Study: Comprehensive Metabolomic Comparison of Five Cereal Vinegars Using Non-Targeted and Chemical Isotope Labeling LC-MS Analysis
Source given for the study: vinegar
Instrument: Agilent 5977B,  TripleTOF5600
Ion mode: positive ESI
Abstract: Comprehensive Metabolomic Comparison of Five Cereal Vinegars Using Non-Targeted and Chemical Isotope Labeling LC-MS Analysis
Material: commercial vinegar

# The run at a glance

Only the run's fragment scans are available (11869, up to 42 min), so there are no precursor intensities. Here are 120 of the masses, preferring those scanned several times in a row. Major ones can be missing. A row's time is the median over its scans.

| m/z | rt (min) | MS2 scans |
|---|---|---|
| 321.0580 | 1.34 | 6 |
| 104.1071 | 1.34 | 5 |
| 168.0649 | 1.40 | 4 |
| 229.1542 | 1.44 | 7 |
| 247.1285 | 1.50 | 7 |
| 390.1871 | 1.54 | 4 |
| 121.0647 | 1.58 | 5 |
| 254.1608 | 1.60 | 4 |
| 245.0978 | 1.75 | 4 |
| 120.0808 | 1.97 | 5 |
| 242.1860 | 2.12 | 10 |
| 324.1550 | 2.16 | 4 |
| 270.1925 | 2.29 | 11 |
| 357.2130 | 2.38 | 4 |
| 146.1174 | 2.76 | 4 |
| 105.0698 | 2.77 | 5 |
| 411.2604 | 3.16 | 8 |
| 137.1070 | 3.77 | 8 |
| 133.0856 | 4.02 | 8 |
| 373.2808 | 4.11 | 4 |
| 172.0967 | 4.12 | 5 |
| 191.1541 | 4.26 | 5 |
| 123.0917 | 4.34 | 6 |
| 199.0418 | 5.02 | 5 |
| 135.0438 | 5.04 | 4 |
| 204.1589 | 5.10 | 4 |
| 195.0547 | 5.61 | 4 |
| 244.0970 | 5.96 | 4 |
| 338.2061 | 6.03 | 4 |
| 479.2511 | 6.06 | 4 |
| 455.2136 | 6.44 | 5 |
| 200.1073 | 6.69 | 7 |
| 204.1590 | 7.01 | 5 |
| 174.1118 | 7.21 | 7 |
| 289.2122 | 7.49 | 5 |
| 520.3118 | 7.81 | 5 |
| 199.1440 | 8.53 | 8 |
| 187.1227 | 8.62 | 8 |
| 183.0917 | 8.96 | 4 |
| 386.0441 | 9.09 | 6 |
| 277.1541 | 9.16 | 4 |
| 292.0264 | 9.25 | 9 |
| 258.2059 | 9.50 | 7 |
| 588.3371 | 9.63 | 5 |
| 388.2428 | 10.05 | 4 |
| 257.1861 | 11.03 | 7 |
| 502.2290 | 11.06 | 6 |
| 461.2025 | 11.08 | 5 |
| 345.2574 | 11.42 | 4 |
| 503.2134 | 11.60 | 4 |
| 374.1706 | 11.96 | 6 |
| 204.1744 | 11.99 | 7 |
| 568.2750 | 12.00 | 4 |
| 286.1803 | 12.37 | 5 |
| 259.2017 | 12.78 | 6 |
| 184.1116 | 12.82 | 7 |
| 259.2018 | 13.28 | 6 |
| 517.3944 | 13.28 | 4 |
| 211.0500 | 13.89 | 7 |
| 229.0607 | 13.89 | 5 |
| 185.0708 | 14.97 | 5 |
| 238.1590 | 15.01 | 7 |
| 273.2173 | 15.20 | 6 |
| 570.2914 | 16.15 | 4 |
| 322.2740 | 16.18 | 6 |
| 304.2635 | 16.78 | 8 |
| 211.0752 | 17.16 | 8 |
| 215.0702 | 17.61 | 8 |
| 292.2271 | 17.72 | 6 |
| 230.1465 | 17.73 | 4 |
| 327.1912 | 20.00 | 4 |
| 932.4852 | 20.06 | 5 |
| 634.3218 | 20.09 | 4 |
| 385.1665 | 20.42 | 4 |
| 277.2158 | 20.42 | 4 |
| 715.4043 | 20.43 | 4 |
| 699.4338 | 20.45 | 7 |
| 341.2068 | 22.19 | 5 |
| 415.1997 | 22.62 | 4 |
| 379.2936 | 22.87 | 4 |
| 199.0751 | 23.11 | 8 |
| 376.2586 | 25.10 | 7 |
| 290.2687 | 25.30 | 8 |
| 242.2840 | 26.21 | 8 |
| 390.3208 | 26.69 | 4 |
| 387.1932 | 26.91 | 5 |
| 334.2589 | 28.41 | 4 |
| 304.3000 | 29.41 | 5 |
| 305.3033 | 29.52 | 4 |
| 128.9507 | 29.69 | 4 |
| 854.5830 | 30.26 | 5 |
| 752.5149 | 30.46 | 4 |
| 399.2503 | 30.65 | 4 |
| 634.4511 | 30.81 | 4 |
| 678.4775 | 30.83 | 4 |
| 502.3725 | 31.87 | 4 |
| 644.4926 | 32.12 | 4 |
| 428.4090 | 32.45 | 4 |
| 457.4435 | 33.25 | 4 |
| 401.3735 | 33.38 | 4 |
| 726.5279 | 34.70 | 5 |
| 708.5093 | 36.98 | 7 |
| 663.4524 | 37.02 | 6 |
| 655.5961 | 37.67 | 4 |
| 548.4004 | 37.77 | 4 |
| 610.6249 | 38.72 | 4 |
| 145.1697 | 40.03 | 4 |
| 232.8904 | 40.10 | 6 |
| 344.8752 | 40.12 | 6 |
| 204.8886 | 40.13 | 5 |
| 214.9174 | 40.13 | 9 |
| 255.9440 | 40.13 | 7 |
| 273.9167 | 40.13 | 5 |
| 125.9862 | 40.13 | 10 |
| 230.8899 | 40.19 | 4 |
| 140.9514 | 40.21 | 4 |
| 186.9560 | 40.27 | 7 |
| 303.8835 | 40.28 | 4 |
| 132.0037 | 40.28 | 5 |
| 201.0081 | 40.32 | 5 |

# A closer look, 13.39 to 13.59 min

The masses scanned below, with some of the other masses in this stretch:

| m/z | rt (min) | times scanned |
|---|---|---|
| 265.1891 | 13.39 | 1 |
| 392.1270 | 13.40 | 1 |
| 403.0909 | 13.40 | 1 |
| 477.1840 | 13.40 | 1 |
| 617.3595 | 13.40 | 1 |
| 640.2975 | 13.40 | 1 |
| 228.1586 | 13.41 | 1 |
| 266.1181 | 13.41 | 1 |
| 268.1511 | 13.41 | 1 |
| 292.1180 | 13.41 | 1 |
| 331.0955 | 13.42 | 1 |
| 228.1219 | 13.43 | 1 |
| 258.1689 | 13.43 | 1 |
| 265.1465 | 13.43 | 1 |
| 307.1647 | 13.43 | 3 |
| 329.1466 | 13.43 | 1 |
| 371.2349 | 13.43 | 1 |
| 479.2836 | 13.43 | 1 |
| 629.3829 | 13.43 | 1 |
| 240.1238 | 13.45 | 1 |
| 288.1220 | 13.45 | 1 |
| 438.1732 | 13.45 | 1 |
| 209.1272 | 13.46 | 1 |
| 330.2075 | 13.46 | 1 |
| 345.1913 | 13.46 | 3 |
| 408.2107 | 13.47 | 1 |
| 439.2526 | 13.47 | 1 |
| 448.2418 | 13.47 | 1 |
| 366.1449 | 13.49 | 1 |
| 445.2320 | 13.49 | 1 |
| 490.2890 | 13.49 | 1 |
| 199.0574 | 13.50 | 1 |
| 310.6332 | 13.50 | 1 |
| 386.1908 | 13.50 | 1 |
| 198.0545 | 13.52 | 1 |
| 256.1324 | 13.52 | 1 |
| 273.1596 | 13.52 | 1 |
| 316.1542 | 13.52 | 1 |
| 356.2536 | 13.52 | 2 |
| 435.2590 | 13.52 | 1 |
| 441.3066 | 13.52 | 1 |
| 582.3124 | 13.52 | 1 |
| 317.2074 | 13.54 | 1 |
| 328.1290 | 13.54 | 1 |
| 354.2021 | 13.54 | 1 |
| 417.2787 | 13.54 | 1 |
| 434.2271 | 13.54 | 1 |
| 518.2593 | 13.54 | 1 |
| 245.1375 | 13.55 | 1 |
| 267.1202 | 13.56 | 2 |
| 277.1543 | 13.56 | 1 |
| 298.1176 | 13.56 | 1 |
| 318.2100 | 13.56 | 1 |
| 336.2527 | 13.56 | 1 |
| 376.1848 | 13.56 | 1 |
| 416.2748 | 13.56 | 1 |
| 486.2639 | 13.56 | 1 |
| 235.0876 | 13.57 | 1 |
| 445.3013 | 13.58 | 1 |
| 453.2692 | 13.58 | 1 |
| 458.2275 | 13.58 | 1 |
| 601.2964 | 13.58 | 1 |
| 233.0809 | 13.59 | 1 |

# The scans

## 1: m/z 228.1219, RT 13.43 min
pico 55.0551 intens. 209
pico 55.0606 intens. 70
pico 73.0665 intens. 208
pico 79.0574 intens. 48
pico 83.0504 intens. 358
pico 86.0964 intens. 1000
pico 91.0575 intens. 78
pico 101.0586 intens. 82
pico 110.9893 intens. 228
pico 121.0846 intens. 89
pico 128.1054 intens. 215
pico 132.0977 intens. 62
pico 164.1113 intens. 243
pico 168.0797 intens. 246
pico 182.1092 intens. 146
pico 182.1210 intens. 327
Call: Best ion formula, uncertain: C11H18NO4+.

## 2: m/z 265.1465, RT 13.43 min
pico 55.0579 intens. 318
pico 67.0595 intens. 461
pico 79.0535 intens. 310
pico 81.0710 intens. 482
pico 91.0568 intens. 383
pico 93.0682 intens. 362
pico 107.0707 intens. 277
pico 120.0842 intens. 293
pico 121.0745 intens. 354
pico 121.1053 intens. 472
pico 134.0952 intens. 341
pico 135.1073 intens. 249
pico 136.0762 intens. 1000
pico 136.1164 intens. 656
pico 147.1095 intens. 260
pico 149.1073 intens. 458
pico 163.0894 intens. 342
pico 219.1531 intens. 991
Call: Small ions: 149.1073 C9H13N2+, 107.0707 C4H11O3+, 81.0710 C6H9+. Formula: undetermined. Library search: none.

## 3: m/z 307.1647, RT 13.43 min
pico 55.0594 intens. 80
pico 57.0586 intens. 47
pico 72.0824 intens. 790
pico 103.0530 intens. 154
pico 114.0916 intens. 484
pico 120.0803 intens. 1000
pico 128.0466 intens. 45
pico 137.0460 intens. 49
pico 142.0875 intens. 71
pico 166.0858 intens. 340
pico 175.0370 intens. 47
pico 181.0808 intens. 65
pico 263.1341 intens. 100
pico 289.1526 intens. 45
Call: Tentatively Acetyl-valyl-phenylalanine, CC(=O)NC(C(=O)NC(Cc1ccccc1)C(=O)O)C(C)C or a related isomer (C16H22N2O4, [M+H]+). Likely class: Carboxylic acids and derivatives.
Peak assignments: m/z 103.0530 C8H7+ | m/z 114.0916 C6H12NO+ (C10H11NO3 lost) | m/z 120.0803 C8H10N+ (C8H13NO4 lost) | m/z 142.0875 C7H12NO2+ (C9H11NO2 lost) | m/z 166.0858 C9H12NO2+ (C7H11NO2 lost) | m/z 289.1526 C16H21N2O3+ (H2O lost)

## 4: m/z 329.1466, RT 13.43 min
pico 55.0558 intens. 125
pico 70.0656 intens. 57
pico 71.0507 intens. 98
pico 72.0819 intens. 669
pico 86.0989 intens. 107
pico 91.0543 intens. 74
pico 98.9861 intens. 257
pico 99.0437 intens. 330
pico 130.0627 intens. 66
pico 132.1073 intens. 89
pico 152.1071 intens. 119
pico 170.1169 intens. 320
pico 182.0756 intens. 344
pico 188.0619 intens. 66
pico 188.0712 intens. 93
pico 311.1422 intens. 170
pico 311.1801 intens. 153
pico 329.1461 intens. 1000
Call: Likely formula C16H22N2O4 ([M+Na]+, ion C16H22N2NaO4+). Likely class: Carboxylic acids and derivatives.
Peak assignments: m/z 70.0656 C4H8N+ | m/z 72.0819 C4H10N+ | m/z 91.0543 C7H7+ | m/z 99.0437 C5H7O2+ | m/z 130.0627 C7H9NNa+ (C9H13NO4 lost) | m/z 152.1071 C9H14NO+ (C7H8NNaO3 lost) | m/z 170.1169 C9H16NO2+ (C7H6NNaO2 lost) | m/z 188.0712 C11H10NO2+ (C5H12NNaO2 lost) | m/z 329.1461 C16H22N2NaO4+ precursor
Ranked candidates for C16H22N2O4 [M+Na]+: Acetyl-valyl-phenylalanine, CC(=O)NC(C(=O)NC(Cc1ccccc1)C(=O)O)C(C)C, p=0.29 | other, p=0.71

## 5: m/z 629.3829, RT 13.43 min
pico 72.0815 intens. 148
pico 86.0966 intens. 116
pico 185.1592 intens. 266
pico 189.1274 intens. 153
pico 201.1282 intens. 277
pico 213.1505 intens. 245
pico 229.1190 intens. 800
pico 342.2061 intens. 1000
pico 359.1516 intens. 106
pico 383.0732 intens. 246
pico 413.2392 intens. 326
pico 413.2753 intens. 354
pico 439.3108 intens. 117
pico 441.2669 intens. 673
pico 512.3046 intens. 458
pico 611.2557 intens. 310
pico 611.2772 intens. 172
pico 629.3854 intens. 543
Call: Small ions: 86.0966 C5H12N+, 72.0815 C4H10N+. Formula: undetermined. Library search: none.

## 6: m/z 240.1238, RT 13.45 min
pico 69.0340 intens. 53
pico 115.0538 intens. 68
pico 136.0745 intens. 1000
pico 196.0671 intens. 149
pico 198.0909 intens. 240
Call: Ranked ion formulas (unconfirmed): C12H18NO4+ 0.24. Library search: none.

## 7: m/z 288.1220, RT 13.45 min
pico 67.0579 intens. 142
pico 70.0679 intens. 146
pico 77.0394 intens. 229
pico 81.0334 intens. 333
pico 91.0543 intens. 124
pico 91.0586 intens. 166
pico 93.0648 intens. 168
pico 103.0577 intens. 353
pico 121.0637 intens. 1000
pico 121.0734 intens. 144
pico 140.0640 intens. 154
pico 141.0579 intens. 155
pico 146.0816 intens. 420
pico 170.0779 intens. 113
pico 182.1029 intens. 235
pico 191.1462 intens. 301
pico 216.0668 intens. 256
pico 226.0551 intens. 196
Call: Likely formula C16H17NO4 ([M+H]+, ion C16H18NO4+).
Peak assignments: m/z 77.0394 C6H5+ | m/z 81.0334 C5H5O+ | m/z 91.0543 C7H7+ (C9H11NO4 lost) | m/z 121.0637 C8H9O+ (C8H9NO3 lost) | m/z 146.0816 C6H12NO3+ (C10H6O lost) | m/z 216.0668 C12H10NO3+ (C4H8O lost)

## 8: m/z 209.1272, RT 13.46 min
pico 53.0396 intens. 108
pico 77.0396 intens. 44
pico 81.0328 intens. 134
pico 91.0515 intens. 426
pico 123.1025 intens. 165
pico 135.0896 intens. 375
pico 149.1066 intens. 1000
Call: Best ion formula, uncertain: C11H17N2O2+.
Peak assignments: m/z 53.0396 C4H5+ (C7H12N2O2 lost) | m/z 77.0396 C6H5+ (C5H12N2O2 lost) | m/z 81.0328 C5H5O+ (C6H12N2O lost) | m/z 91.0515 C2H7N2O2+ (C9H10 lost) | m/z 149.1066 C9H13N2+ (C2H4O2 lost)

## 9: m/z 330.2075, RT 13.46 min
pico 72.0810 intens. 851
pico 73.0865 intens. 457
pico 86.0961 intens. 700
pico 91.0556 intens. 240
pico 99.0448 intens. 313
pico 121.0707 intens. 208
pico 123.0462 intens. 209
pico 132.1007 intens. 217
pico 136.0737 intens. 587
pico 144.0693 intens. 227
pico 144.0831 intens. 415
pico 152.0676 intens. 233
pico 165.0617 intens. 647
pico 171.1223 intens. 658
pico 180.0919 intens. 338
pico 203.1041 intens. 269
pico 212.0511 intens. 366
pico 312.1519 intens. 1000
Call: Small ions: 99.0448 C5H7O2+, 91.0556 C7H7+, 86.0961 C5H12N+, 72.0810 C4H10N+. Often a marker: 91.0556 (benzyl or tropylium), 86.0961 (leucine or isoleucine immonium); isomers are possible. Formula: undetermined. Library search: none.

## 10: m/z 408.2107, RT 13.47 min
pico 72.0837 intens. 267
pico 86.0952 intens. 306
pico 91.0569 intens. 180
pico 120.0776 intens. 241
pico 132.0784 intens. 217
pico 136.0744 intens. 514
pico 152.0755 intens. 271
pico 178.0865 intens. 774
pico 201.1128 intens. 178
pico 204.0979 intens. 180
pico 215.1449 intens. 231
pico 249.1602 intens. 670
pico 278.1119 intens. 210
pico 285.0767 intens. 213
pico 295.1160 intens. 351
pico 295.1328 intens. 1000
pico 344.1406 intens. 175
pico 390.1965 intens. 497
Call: Ranked ion formulas (unconfirmed): C16H36NNaO7P+ 0.71. The first would be C16H36NO7P as [M+Na]+. Assuming C16H36NNaO7P+: fragments: 295.1328 C12H24O6P+, 278.1119 C9H22NNaO5P+, 249.1602 C12H26O3P+, 215.1449 C15H19O+, 201.1128 C10H17O4+, 178.0865 C10H12NO2+. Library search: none.

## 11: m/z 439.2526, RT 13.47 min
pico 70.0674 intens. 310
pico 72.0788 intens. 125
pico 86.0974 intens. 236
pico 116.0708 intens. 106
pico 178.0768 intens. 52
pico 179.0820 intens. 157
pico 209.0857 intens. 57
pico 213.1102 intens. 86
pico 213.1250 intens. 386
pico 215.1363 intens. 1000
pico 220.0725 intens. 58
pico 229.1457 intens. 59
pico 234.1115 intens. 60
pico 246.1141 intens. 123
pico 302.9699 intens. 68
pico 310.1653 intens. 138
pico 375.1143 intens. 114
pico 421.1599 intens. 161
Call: Small ions: 116.0708 C5H10NO2+, 86.0974 C5H12N+. Often a marker: 86.0974 (leucine or isoleucine immonium); isomers are possible. Formula: undetermined. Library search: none.

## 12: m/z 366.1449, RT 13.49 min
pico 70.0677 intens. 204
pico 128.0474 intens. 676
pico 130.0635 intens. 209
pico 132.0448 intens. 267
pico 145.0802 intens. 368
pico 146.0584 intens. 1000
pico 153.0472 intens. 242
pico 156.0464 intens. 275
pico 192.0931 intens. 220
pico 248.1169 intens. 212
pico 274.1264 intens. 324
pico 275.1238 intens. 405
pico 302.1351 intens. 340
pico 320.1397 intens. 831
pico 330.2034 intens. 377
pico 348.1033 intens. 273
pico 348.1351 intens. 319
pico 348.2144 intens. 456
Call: Mass differences fit H2O to 348.1351, CH2O2 to 320.1397. Formula: undetermined. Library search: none.

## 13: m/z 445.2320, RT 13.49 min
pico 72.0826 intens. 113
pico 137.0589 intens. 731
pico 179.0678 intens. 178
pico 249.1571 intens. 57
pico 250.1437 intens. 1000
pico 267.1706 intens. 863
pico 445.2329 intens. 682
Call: [M+H]+ of C24H32N2O6; best candidate, uncertain: JBIR-94, COc1cc(CCC(=O)NCCCCNC(=O)CCc2ccc(O)c(OC)c2)ccc1O. Likely class: Phenols.
Peak assignments: m/z 137.0589 C8H9O2+ | m/z 179.0678 C5H11N2O5+ | m/z 250.1437 C14H20NO3+ (C10H13NO3 lost) | m/z 267.1706 C14H23N2O3+ (C10H10O3 lost) | m/z 445.2329 C24H33N2O6+ precursor
Ranked candidates for C24H32N2O6 [M+H]+: JBIR-94, COc1cc(CCC(=O)NCCCCNC(=O)CCc2ccc(O)c(OC)c2)ccc1O, p=0.69 | other, p=0.31

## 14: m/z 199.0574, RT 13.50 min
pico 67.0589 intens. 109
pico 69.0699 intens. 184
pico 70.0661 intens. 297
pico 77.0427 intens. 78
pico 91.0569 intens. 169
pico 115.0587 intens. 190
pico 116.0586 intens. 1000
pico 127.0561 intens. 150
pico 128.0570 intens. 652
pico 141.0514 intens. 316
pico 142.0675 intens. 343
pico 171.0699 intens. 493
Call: Small ions: 69.0699 C5H9+. Formula: undetermined. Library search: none.

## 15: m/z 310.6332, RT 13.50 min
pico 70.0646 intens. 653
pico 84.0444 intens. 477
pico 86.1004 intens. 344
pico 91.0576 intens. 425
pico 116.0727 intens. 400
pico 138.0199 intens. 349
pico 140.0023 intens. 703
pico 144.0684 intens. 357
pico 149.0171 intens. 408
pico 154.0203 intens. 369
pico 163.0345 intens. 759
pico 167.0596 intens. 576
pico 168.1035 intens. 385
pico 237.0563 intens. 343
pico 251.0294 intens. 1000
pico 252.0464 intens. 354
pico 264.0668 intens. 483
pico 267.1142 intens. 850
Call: Small ions: 84.0444 C4H6NO+, 70.0646 C4H8N+. Often a marker: 84.0444 (glutamate or glutamine fragment), 70.0646 (proline immonium); isomers are possible. Formula: undetermined. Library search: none.

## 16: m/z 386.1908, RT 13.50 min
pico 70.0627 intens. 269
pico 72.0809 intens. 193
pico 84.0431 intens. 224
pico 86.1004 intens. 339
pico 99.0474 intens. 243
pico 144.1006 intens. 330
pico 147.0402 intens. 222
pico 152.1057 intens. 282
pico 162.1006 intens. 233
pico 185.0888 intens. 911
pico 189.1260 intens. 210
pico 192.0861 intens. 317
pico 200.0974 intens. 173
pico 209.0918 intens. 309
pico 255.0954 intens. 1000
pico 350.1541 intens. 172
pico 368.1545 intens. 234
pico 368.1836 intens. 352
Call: Small ions: 72.0809 C4H10N+. Formula: undetermined. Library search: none.

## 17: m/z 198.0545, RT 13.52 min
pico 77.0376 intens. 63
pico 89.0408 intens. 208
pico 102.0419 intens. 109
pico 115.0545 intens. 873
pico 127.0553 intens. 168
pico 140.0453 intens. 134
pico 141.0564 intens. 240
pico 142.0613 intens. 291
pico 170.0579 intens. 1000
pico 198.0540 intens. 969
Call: Small ions: 127.0553 C10H7+, 115.0545 C9H7+. Formula: undetermined. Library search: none.

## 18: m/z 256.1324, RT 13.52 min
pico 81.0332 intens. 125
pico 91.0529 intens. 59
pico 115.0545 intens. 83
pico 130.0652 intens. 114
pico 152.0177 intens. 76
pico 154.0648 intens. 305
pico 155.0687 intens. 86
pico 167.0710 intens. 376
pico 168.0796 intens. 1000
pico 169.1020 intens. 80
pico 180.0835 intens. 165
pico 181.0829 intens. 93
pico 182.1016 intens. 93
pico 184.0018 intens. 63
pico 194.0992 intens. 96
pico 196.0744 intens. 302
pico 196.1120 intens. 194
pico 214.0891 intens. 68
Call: Likely formula C16H17NO2 ([M+H]+, ion C16H18NO2+).
Peak assignments: m/z 81.0332 C5H5O+ (C11H13NO lost) | m/z 115.0545 C9H7+ (C7H11NO2 lost) | m/z 130.0652 C9H8N+ (C7H10O2 lost) | m/z 154.0648 C11H8N+ (C5H10O2 lost) | m/z 168.0796 C12H10N+ (C4H8O2 lost) | m/z 169.1020 C13H13+ (C3H5NO2 lost) | m/z 196.0744 C13H10NO+ (C3H8O lost) | m/z 196.1120 C14H14N+ (C2H4O2 lost)

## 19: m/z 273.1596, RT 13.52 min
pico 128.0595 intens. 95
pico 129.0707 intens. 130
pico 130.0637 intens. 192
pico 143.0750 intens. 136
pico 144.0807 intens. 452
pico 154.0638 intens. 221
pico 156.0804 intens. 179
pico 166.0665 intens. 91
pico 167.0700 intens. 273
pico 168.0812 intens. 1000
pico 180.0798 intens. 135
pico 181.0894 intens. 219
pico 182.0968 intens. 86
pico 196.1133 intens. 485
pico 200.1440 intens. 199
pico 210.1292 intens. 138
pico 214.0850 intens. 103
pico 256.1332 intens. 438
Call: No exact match. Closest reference: Spiro[cyclohexane-1,1'-[1H]pyrido[3,4-b]indole], 2',3',4',9'-tetrahydro-, c1ccc2c3c([nH]c2c1)C1(CCCCC1)NCC3 ([M+H]+ 241.1699), shifted by +31.9898 (+O2). That gives C16H20N2O2 ([M+H]+). The formula is firmer than the structure.
Peak assignments: m/z 129.0707 C10H9+ (C6H12N2O2 lost) | m/z 144.0807 C10H10N+ (C6H11NO2 lost) | m/z 156.0804 C11H10N+ (C5H11NO2 lost) | m/z 168.0812 C12H10N+ (C4H11NO2 lost) | m/z 180.0798 C13H10N+ | m/z 182.0968 C13H12N+ (C3H9NO2 lost) | m/z 196.1133 C14H14N+ (C2H7NO2 lost) | m/z 210.1292 C15H16N+ (CH5NO2 lost) | m/z 214.0850 C13H12NO2+ (C3H9N lost) | m/z 256.1332 C16H18NO2+ (NH3 lost)

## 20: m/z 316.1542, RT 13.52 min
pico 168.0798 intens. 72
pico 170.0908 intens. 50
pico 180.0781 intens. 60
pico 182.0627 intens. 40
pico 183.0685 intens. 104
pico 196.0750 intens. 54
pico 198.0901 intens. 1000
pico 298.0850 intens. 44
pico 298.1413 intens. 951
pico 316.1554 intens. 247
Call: Likely formula C18H21NO4 ([M+H]+, ion C18H22NO4+).
Peak assignments: m/z 168.0798 C12H10N+ (C6H12O4 lost) | m/z 196.0750 C13H10NO+ (C5H12O3 lost) | m/z 198.0901 C13H12NO+ (C5H10O3 lost) | m/z 316.1554 C18H22NO4+ precursor

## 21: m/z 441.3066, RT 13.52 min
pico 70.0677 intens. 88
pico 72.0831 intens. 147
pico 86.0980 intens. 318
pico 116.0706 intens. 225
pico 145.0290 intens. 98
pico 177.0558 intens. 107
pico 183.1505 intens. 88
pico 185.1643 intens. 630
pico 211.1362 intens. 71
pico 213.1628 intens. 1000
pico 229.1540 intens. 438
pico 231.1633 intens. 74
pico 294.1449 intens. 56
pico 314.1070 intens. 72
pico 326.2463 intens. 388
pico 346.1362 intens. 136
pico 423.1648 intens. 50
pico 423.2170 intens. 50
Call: Likely formula C22H40N4O5 ([M+H]+, ion C22H41N4O5+).
Peak assignments: m/z 116.0706 C5H10NO2+ | m/z 145.0290 C9H5O2+ | m/z 177.0558 C10H9O3+ | m/z 183.1505 C10H19N2O+ | m/z 185.1643 C10H21N2O+ | m/z 213.1628 C16H21+ | m/z 229.1540 C11H21N2O3+

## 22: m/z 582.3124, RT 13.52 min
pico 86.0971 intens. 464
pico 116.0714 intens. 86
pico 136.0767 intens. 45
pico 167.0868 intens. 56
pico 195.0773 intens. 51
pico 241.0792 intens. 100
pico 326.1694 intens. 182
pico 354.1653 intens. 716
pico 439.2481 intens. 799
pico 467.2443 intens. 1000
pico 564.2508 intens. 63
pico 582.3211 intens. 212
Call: Likely formula C27H43N5O9 ([M+H]+, ion C27H44N5O9+). Likely class: Polypeptides.
Peak assignments: m/z 86.0971 C5H12N+ | m/z 116.0714 C5H10NO2+ | m/z 136.0767 C8H10NO+ | m/z 167.0868 C13H11+ | m/z 195.0773 C9H11N2O3+ | m/z 354.1653 C16H24N3O6+

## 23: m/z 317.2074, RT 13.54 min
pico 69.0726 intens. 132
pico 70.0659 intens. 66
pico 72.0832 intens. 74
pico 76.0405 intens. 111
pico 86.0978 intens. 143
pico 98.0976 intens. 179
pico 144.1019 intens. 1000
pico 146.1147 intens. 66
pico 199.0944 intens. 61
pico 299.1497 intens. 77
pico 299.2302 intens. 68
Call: Small ions: 98.0976 C6H12N+, 76.0405 C2H6NO2+, 70.0659 C4H8N+. Formula: undetermined. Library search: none.

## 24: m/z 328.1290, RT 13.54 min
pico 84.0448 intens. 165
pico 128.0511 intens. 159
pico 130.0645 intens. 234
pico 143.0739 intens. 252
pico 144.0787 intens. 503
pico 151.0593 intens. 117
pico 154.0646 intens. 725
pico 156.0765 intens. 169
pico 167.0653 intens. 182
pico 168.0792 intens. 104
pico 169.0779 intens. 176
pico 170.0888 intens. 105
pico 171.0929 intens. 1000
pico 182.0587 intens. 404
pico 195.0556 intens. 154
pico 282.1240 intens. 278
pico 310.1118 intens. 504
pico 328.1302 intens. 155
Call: Best ion formula, uncertain: C17H18N3O4+.
Peak assignments: m/z 84.0448 C4H6NO+ | m/z 130.0645 C9H8N+ (C8H10N2O4 lost) | m/z 154.0646 C11H8N+ (C6H10N2O4 lost) | m/z 156.0765 C6H10N3O2+ (C11H8O2 lost) | m/z 171.0929 C11H11N2+ (C6H7NO4 lost) | m/z 182.0587 C12H8NO+ (C5H10N2O3 lost) | m/z 195.0556 C12H7N2O+ (C5H11NO3 lost) | m/z 282.1240 C16H16N3O2+ (CH2O2 lost) | m/z 328.1302 C17H18N3O4+ precursor

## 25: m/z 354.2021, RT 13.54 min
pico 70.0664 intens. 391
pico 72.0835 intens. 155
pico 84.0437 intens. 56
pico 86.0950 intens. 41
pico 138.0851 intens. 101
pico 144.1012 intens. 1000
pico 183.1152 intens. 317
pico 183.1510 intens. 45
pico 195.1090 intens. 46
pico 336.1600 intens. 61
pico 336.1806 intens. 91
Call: Likely formula C17H27N3O5 ([M+H]+, ion C17H28N3O5+). Likely class: Carboxylic acids and derivatives.
Peak assignments: m/z 70.0664 C4H8N+ | m/z 84.0437 C4H6NO+ | m/z 144.1012 C7H14NO2+
Ranked candidates for C17H27N3O5 [M+H]+: CCOC(=O)C1CCCN1C(=O)C(NC(=O)C1CCC(=O)N1)C(C)C (in silico), p=0.14 | other, p=0.86

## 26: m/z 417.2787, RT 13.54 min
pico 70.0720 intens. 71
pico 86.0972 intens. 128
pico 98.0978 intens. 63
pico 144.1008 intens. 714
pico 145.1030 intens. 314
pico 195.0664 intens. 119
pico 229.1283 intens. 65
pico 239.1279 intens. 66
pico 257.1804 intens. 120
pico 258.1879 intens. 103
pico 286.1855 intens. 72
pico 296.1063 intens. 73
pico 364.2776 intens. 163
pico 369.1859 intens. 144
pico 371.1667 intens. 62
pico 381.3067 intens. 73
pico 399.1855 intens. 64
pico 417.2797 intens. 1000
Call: Small ions: 98.0978 C6H12N+, 86.0972 C5H12N+. Often a marker: 86.0972 (leucine or isoleucine immonium); isomers are possible. Formula: undetermined. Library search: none.

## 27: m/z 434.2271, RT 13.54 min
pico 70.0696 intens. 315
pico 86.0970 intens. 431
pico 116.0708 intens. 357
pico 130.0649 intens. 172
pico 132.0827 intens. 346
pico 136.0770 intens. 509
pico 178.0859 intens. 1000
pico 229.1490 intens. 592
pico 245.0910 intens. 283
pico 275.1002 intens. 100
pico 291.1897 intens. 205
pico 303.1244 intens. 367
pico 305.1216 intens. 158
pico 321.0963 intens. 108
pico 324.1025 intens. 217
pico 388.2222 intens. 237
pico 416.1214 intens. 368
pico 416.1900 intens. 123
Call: Likely formula C22H31N3O6 ([M+H]+, ion C22H32N3O6+).
Peak assignments: m/z 86.0970 C5H12N+ | m/z 116.0708 C5H10NO2+ | m/z 130.0649 C9H8N+ | m/z 136.0770 C8H10NO+ | m/z 178.0859 C10H12NO2+ | m/z 245.0910 C13H13N2O3+ (C9H19NO3 lost) | m/z 291.1897 C13H27N2O5+ (C9H5NO lost) | m/z 303.1244 C17H19O5+ (C5H13N3O lost) | m/z 388.2222 C21H30N3O4+ (CH2O2 lost)

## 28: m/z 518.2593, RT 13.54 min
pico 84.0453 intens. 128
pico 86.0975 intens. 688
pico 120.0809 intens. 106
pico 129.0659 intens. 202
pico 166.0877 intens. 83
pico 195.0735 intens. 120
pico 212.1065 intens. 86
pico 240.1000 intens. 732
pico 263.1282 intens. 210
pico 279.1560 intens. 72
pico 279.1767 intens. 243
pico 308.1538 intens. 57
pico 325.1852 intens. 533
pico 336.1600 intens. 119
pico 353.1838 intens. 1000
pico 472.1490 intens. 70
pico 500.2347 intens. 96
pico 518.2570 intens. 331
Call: Small ions: 120.0809 C8H10N+, 86.0975 C5H12N+, 84.0453 C4H6NO+. Often a marker: 86.0975 (leucine or isoleucine immonium); isomers are possible. Formula: undetermined. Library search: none.

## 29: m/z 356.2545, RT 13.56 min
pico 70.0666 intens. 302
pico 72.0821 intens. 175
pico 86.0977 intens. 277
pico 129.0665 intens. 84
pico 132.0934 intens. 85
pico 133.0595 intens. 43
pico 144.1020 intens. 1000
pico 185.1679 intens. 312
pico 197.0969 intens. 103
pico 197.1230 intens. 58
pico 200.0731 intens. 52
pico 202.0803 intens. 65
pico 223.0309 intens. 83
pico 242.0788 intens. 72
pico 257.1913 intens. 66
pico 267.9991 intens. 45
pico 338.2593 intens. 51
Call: Likely formula C18H33N3O4 ([M+H]+, ion C18H34N3O4+). Likely class: Carboxylic acids and derivatives. This scan alone may not settle the call.
Peak assignments: m/z 86.0977 C5H12N+ | m/z 129.0665 C5H9N2O2+ | m/z 144.1020 C7H14NO2+

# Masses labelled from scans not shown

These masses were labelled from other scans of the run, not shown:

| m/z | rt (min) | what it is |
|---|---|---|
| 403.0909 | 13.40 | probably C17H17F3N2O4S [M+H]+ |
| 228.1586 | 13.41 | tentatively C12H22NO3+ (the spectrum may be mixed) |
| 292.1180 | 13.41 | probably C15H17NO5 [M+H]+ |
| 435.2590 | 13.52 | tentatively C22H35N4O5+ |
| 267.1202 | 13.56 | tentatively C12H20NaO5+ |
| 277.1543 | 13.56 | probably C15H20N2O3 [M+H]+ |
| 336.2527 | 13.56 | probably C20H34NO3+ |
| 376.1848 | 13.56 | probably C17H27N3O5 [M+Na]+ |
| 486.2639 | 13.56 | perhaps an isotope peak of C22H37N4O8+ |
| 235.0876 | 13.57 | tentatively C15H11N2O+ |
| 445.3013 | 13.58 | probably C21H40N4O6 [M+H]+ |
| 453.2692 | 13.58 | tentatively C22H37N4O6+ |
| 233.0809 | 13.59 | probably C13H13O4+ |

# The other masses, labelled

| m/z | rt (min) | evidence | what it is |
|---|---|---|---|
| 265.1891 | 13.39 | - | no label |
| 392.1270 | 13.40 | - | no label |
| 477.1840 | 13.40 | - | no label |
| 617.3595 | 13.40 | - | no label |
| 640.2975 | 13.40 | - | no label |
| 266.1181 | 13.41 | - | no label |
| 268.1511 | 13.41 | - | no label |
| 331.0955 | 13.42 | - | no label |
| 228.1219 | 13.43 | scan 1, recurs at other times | tentatively C11H18NO4+ (perhaps background, or a peak's tail) |
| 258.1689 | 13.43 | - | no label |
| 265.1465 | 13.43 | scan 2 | no label |
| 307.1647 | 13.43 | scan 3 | tentatively Acetyl-valyl-phenylalanine or an isomer, C16H22N2O4 [M+H]+ |
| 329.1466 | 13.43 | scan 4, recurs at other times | probably C16H22N2O4 [M+Na]+ (perhaps background, or a peak's tail) |
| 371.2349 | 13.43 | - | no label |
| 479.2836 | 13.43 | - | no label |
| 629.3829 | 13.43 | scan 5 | no label |
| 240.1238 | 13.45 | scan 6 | no label |
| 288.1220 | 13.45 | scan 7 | probably C16H17NO4 [M+H]+ |
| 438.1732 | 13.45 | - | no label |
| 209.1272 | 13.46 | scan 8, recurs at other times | tentatively C11H17N2O2+ (perhaps background, or a peak's tail) |
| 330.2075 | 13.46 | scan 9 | no label |
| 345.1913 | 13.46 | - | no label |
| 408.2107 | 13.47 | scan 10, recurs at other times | no label (perhaps background, or a peak's tail) |
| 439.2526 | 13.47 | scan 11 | no label |
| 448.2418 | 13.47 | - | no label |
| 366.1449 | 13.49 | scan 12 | no label |
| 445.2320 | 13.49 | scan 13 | tentatively JBIR-94, C24H32N2O6 [M+H]+ |
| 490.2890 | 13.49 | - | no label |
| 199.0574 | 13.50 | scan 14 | no label |
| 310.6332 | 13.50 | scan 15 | no label |
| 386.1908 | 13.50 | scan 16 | no label |
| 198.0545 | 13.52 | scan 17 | no label |
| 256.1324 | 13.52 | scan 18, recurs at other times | probably C16H17NO2 [M+H]+ (perhaps background, or a peak's tail) |
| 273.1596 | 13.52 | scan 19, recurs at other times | probably C16H20N2O2 [M+H]+ (perhaps background, or a peak's tail) |
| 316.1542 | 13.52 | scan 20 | probably C18H21NO4 [M+H]+ |
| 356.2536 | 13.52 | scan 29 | probably C18H33N3O4 [M+H]+ |
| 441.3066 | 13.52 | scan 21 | probably C22H40N4O5 [M+H]+ |
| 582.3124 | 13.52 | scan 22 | probably C27H43N5O9 [M+H]+ |
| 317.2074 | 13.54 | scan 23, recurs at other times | no label (perhaps background, or a peak's tail) |
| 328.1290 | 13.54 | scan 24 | tentatively C17H18N3O4+ |
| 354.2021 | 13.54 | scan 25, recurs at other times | probably C17H27N3O5 [M+H]+ (perhaps background, or a peak's tail) |
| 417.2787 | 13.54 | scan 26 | no label |
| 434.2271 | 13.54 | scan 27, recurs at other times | probably C22H31N3O6 [M+H]+ (perhaps background, or a peak's tail) |
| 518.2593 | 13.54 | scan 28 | no label |
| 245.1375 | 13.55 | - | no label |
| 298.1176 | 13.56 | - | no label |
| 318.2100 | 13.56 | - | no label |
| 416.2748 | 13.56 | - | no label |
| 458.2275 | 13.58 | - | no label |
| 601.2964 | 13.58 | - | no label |